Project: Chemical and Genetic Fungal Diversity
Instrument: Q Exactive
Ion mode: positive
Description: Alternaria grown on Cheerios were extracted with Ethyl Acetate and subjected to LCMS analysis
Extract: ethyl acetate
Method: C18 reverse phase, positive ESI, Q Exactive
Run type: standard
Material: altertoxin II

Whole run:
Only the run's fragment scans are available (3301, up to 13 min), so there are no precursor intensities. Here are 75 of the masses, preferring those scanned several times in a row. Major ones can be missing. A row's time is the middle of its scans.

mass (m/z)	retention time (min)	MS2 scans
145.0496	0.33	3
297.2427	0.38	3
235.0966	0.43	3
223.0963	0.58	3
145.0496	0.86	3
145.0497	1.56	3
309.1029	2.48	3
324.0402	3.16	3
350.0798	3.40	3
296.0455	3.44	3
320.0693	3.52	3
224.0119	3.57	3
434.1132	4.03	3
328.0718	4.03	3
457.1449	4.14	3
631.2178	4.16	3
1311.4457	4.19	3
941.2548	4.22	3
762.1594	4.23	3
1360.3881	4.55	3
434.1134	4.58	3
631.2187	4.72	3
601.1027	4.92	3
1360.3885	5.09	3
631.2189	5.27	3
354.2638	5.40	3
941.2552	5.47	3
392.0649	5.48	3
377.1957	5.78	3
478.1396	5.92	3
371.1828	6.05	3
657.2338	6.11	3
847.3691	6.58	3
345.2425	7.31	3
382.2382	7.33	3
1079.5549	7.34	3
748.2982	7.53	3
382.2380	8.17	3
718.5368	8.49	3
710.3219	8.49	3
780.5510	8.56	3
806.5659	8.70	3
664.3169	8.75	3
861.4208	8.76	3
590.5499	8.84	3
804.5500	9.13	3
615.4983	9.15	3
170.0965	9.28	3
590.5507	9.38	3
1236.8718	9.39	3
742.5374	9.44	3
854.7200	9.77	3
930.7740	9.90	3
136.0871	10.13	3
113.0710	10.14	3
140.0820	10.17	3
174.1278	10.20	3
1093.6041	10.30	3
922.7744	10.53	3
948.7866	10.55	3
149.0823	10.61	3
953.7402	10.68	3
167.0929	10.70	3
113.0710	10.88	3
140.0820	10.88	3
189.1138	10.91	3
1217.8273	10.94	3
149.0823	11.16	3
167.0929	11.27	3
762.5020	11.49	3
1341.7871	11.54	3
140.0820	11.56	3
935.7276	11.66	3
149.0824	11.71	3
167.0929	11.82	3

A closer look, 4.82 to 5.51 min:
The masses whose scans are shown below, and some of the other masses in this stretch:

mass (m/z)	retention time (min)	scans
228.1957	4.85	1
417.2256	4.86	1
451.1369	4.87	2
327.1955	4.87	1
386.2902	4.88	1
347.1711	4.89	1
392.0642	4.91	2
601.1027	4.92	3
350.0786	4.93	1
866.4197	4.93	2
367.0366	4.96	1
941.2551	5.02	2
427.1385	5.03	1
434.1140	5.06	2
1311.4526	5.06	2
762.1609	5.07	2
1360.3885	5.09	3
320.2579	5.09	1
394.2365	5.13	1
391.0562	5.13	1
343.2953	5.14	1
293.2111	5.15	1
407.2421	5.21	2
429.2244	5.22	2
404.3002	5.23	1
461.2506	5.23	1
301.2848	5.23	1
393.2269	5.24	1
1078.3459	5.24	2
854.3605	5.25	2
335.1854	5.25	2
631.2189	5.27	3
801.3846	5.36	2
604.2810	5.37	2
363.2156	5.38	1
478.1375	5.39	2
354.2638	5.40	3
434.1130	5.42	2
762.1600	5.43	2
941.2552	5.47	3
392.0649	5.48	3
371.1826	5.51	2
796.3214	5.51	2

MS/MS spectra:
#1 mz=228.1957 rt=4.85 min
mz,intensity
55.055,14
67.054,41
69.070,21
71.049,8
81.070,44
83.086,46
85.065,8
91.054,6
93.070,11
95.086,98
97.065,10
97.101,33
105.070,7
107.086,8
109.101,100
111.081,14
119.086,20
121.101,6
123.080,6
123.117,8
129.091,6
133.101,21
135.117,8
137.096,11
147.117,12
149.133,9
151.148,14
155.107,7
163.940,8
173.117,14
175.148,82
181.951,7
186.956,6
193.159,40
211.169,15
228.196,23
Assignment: Ion formula C13H26NO2+; adduct and structure open. (p = 1.00). Likely class: Fatty Acyls.
Peak assignments:
m/z 55.055 C4H7+
m/z 67.054 C5H7+
m/z 69.070 C5H9+
m/z 71.049 C4H7O+
m/z 81.070 C6H9+
m/z 83.086 C6H11+
m/z 85.065 C5H9O+
m/z 91.054 C7H7+
m/z 93.070 C7H9+
m/z 95.086 C7H11+
m/z 97.065 C6H9O+
m/z 97.101 C7H13+
m/z 105.070 C8H9+
m/z 107.086 C8H11+
m/z 109.101 C8H13+
m/z 111.081 C7H11O+
m/z 119.086 C9H11+
m/z 121.101 C9H13+
m/z 123.080 C8H11O+
m/z 123.117 C9H15+
m/z 129.091 C7H13O2+ (C6H13N lost)
m/z 133.101 C10H13+
m/z 135.117 C10H15+
m/z 147.117 C11H15+
m/z 149.133 C11H17+
m/z 151.148 C11H19+ (C2H7NO2 lost)
m/z 155.107 C9H15O2+ (C4H11N lost)
m/z 175.148 C13H19+ (2 H2O + NH3 lost)
m/z 193.159 C13H21O+ (H2O + NH3 lost)
m/z 211.169 C13H23O2+ (NH3 lost)
m/z 228.196 C13H26NO2+ (precursor)

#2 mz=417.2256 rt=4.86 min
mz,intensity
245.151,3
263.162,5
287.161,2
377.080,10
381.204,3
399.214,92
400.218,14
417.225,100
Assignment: Ion C22H34NaO6+, likely [M+Na]+ of C22H34O6; structure open. (p = 0.91).
Peak assignments:
m/z 263.162 C14H24NaO3+
m/z 399.214 C22H32NaO5+ (H2O lost)
m/z 417.225 C22H34NaO6+ (precursor)

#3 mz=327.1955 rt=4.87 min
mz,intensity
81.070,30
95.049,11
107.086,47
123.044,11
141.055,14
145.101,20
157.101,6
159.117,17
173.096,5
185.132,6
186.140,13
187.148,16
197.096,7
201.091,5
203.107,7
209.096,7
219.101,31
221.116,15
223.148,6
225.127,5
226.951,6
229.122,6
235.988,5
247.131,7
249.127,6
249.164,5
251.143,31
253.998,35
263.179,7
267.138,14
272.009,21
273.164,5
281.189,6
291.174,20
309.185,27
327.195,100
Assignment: Ion formula C21H27O3+; adduct and structure open. (p = 1.00). Likely class: Prenol lipids.
Peak assignments:
m/z 81.070 C6H9+
m/z 95.049 C6H7O+
m/z 107.086 C8H11+
m/z 123.044 C7H7O2+
m/z 141.055 C7H9O3+
m/z 145.101 C11H13+
m/z 157.101 C12H13+
m/z 159.117 C12H15+
m/z 173.096 C12H13O+
m/z 185.132 C14H17+
m/z 186.140 C14H18+•
m/z 187.148 C14H19+
m/z 197.096 C14H13O+
m/z 201.091 C13H13O2+
m/z 203.107 C13H15O2+
m/z 209.096 C15H13O+
m/z 219.101 C13H15O3+
m/z 223.148 C17H19+
m/z 225.127 C16H17O+
m/z 229.122 C15H17O2+ (C6H10O lost)
m/z 249.127 C18H17O+
m/z 249.164 C19H21+ (C2H6O3 lost)
m/z 251.143 C18H19O+ (C3H8O2 lost)
m/z 263.179 C20H23+ (CH2O2 + H2O lost)
m/z 267.138 C18H19O2+ (C3H8O lost)
m/z 273.164 C21H21+ (3 H2O lost)
m/z 281.189 C20H25O+ (CH2O2 lost)
m/z 291.174 C21H23O+ (2 H2O lost)
m/z 309.185 C21H25O2+ (H2O lost)
m/z 327.195 C21H27O3+ (precursor)

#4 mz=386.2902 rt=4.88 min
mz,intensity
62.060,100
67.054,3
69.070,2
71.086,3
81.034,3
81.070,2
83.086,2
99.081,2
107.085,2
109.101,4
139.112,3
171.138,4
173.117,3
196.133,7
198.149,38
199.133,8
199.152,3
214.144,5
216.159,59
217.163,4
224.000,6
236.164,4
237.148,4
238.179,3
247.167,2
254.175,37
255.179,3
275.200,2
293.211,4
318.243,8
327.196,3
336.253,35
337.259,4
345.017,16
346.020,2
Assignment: Ion C21H40NO5+, likely [M+H]+ of C21H39NO5; structure open. (p = 0.95).
Peak assignments:
m/z 62.060 C2H8NO+
m/z 109.101 C8H13+
m/z 171.138 C10H19O2+
m/z 196.133 C11H18NO2+
m/z 198.149 C11H20NO2+
m/z 199.133 C11H19O3+
m/z 214.144 C11H20NO3+
m/z 216.159 C11H22NO3+
m/z 254.175 C14H24NO3+
m/z 318.243 C20H32NO2+
m/z 336.253 C20H34NO3+

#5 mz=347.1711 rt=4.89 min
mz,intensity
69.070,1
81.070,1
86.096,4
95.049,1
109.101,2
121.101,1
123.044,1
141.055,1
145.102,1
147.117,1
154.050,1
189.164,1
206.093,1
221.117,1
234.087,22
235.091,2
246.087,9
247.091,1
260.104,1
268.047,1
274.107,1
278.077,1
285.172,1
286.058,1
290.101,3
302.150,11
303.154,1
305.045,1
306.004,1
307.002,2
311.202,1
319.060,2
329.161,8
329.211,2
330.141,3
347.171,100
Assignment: C17H23N4O4+ fits the precursor's mass; [M+H]+ of C17H22N4O4. Structure not assigned.
Peak assignments:
m/z 86.096 C5H12N+
m/z 109.101 C8H13+
m/z 123.044 C7H7O2+
m/z 189.164 C14H21+
m/z 234.087 C11H12N3O3+
m/z 246.087 C12H12N3O3+
m/z 290.101 C13H14N4O4+•
m/z 302.150 C16H20N3O3+ (CH3NO lost)
m/z 329.161 C17H21N4O3+ (H2O lost)
m/z 347.171 C17H23N4O4+ (precursor)

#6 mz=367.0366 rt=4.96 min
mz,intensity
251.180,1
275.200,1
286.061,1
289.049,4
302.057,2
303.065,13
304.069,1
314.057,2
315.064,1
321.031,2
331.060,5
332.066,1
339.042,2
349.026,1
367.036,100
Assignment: Ion formula C20H12ClO5+; adduct and structure open. (p = 0.97).
Peak assignments:
m/z 302.057 C19H10O4+•
m/z 303.065 C19H11O4+ (CHClO lost)
m/z 315.064 C20H11O4+ (HClO lost)
m/z 321.031 C19H10ClO3+ (CH2O2 lost)
m/z 331.060 C20H11O5+ (HCl lost)
m/z 339.042 C19H12ClO4+ (CO lost)
m/z 349.026 C20H10ClO4+ (H2O lost)
m/z 367.036 C20H12ClO5+ (precursor)

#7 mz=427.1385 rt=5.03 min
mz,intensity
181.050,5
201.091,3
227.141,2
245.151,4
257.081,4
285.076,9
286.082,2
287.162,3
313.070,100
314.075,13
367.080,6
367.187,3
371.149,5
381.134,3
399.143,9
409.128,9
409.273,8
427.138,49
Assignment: Ion C23H23O8+, likely [M+H]+ of C23H22O8; structure open. (p = 0.92).
Peak assignments:
m/z 181.050 C9H9O4+
m/z 257.081 C15H13O4+
m/z 285.076 C16H13O5+
m/z 313.070 C17H13O6+
m/z 367.080 C20H15O7+ (C3H8O lost)
m/z 371.149 C21H23O6+ (C2O2 lost)
m/z 399.143 C22H23O7+ (CO lost)
m/z 409.128 C23H21O7+ (H2O lost)
m/z 427.138 C23H23O8+ (precursor)

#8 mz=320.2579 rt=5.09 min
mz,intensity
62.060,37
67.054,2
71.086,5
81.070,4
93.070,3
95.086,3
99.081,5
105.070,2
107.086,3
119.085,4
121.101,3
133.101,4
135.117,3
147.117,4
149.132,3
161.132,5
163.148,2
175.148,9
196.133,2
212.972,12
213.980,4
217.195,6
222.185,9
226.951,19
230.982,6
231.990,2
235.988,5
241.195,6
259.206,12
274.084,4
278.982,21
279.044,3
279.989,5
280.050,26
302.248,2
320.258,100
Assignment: [M+H]+ of NAE 18:4, C20H33NO2 (rule-based lipid annotation).
Peak assignments:
m/z 62.060 C2H8NO+
m/z 67.054 C5H7+
m/z 71.086 C5H11+
m/z 81.070 C6H9+
m/z 93.070 C7H9+
m/z 95.086 C7H11+
m/z 99.081 C6H11O+
m/z 105.070 C8H9+
m/z 107.086 C8H11+
m/z 119.085 C9H11+
m/z 121.101 C9H13+
m/z 133.101 C10H13+
m/z 135.117 C10H15+
m/z 147.117 C11H15+
m/z 149.132 C11H17+
m/z 161.132 C12H17+
m/z 163.148 C12H19+
m/z 175.148 C13H19+
m/z 196.133 C11H18NO2+
m/z 217.195 C16H25+
m/z 222.185 C14H24NO+ (C6H10O lost)
m/z 241.195 C18H25+
m/z 259.206 C18H27O+ (C2H7NO lost)
m/z 302.248 C20H32NO+ (H2O lost)
m/z 320.258 C20H34NO2+ (precursor)

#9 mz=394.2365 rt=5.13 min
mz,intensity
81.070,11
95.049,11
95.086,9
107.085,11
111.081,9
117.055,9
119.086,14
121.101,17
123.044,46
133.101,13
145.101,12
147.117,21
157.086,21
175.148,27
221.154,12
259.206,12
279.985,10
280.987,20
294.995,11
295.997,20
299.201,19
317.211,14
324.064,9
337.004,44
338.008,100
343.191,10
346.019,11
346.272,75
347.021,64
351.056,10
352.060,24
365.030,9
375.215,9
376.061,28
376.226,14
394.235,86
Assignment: Neutral losses: H2O to 376.226. Fragments with one fitting formula: 157.086 C8H13O3+, 147.117 C11H15+, 145.101 C11H13+, 133.101 C10H13+, 123.044 C7H7O2+, 121.101 C9H13+, 119.086 C9H11+, 117.055 C5H9O3+, 111.081 C7H11O+, 107.085 C8H11+, 95.086 C7H11+, 95.049 C6H7O+, 81.070 C6H9+. No formula scored well. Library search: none.

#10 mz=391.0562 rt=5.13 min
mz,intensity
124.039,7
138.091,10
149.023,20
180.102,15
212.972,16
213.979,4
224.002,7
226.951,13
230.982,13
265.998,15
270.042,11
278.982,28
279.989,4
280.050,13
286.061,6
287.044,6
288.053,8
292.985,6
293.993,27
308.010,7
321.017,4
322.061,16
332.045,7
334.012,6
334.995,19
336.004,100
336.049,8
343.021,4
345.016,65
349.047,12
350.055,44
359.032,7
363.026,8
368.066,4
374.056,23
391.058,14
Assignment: Neutral losses: C4H8 to 334.995. Fragments with one fitting formula: 138.091 C8H12NO+, 124.039 C6H6NO2+. No formula scored well. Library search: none.

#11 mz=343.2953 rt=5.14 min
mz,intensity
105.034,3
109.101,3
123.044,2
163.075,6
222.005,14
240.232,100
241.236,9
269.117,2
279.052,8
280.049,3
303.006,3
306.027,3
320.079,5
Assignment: Ion formula C19H39N2O3+; adduct and structure open. This scan alone may not settle the call. (p = 0.98).
Peak assignments:
m/z 163.075 C10H11O2+
m/z 240.232 C15H30NO+

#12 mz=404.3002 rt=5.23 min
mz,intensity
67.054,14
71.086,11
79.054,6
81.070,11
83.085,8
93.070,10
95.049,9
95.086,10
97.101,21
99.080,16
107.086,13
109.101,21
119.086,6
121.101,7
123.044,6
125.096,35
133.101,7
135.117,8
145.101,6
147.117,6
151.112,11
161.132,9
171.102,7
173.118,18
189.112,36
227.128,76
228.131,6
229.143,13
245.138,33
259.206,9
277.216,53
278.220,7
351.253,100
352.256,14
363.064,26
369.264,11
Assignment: Ion C21H42NO6+, likely [M+NH4]+ of C21H38O6; structure open. (p = 0.98).
Peak assignments:
m/z 67.054 C5H7+
m/z 71.086 C5H11+
m/z 79.054 C6H7+
m/z 81.070 C6H9+
m/z 83.085 C6H11+
m/z 93.070 C7H9+
m/z 95.049 C6H7O+
m/z 95.086 C7H11+
m/z 97.101 C7H13+
m/z 99.080 C6H11O+
m/z 107.086 C8H11+
m/z 109.101 C8H13+
m/z 119.086 C9H11+
m/z 121.101 C9H13+
m/z 123.044 C7H7O2+
m/z 125.096 C8H13O+
m/z 133.101 C10H13+
m/z 135.117 C10H15+
m/z 145.101 C11H13+
m/z 147.117 C11H15+
m/z 151.112 C10H15O+
m/z 161.132 C12H17+
m/z 171.102 C9H15O3+
m/z 173.118 C9H17O3+
m/z 189.112 C9H17O4+
m/z 229.143 C12H21O4+
m/z 245.138 C12H21O5+
m/z 259.206 C18H27O+
m/z 277.216 C18H29O2+
m/z 351.253 C21H35O4+ (2 H2O + NH3 lost)
m/z 369.264 C21H37O5+ (H2O + NH3 lost)

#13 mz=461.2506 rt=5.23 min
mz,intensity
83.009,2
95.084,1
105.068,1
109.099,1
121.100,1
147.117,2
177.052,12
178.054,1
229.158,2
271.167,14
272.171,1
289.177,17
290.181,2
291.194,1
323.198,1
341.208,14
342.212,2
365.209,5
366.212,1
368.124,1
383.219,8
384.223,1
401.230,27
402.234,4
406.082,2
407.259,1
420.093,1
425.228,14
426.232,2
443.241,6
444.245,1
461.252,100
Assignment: Ion C24H38NaO7+, likely [M+Na]+ of C24H38O7; structure open. (p = 0.97).
Peak assignments:
m/z 147.117 C11H15+
m/z 177.052 C8H10NaO3+
m/z 271.167 C16H24NaO2+
m/z 289.177 C16H26NaO3+
m/z 323.198 C20H28NaO2+
m/z 341.208 C20H30NaO3+
m/z 383.219 C22H32NaO4+ (C2H6O3 lost)
m/z 401.230 C22H34NaO5+ (C2H4O2 lost)
m/z 443.241 C24H36NaO6+ (H2O lost)
m/z 461.252 C24H38NaO7+ (precursor)

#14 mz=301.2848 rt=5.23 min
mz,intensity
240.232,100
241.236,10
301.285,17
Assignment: Likely lauramidopropyl dimethylamine oxide, CCCCCCCCCCCC(=O)NCCC[N+](C)(C)[O-] or a close isomer (C17H36N2O2, [M+H]+). (p = 0.76).
Peak assignments:
m/z 240.232 C15H30NO+ (C2H7NO lost)
m/z 301.285 C17H37N2O2+ (precursor)

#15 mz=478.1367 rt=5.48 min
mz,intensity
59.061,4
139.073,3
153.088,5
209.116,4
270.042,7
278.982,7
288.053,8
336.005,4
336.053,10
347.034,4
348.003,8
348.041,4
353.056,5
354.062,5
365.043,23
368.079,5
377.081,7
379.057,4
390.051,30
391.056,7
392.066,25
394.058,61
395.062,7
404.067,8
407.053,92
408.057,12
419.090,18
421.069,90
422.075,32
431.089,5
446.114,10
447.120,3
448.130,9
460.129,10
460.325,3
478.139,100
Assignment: The ion is best explained as C21H17FN9O4+.
Peak assignments:
m/z 59.061 C2H7N2+
m/z 419.090 C20H12FN6O4+ (CH5N3 lost)
m/z 421.069 C17H8FN9O4+•
m/z 446.114 C20H13FN9O3+ (CH4O lost)
m/z 460.129 C21H15FN9O3+ (H2O lost)
m/z 478.139 C21H17FN9O4+ (precursor)

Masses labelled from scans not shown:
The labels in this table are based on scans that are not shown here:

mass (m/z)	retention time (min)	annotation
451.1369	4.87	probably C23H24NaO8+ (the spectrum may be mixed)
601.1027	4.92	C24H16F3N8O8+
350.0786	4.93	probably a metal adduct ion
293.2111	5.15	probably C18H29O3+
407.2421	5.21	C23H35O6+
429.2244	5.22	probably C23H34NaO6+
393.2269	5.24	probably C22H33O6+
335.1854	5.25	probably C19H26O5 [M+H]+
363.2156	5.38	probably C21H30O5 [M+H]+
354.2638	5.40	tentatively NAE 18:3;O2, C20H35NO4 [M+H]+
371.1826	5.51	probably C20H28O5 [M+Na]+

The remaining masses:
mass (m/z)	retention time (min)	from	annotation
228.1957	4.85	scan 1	C13H26NO2+
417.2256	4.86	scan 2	probably C22H34O6 [M+Na]+
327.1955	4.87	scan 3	C21H27O3+
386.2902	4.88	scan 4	probably C21H39NO5 [M+H]+
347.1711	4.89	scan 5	probably C17H22N4O4 [M+H]+
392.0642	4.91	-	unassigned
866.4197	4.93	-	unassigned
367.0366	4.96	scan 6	C20H12ClO5+
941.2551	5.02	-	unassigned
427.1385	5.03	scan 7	probably C23H22O8 [M+H]+
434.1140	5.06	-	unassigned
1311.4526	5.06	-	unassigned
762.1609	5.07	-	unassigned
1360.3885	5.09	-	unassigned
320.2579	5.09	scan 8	NAE 18:4, C20H33NO2 [M+H]+
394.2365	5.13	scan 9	unassigned
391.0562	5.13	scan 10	unassigned
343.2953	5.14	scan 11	probably C19H39N2O3+
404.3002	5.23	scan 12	probably C21H38O6 [M+NH4]+
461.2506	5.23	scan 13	probably C24H38O7 [M+Na]+
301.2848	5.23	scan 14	likely lauramidopropyl dimethylamine oxide or an isomer, C17H36N2O2 [M+H]+, usually a lab contaminant
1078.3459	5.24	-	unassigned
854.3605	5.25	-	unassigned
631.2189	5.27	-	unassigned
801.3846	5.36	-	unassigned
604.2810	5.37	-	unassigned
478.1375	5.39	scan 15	C21H17FN9O4+
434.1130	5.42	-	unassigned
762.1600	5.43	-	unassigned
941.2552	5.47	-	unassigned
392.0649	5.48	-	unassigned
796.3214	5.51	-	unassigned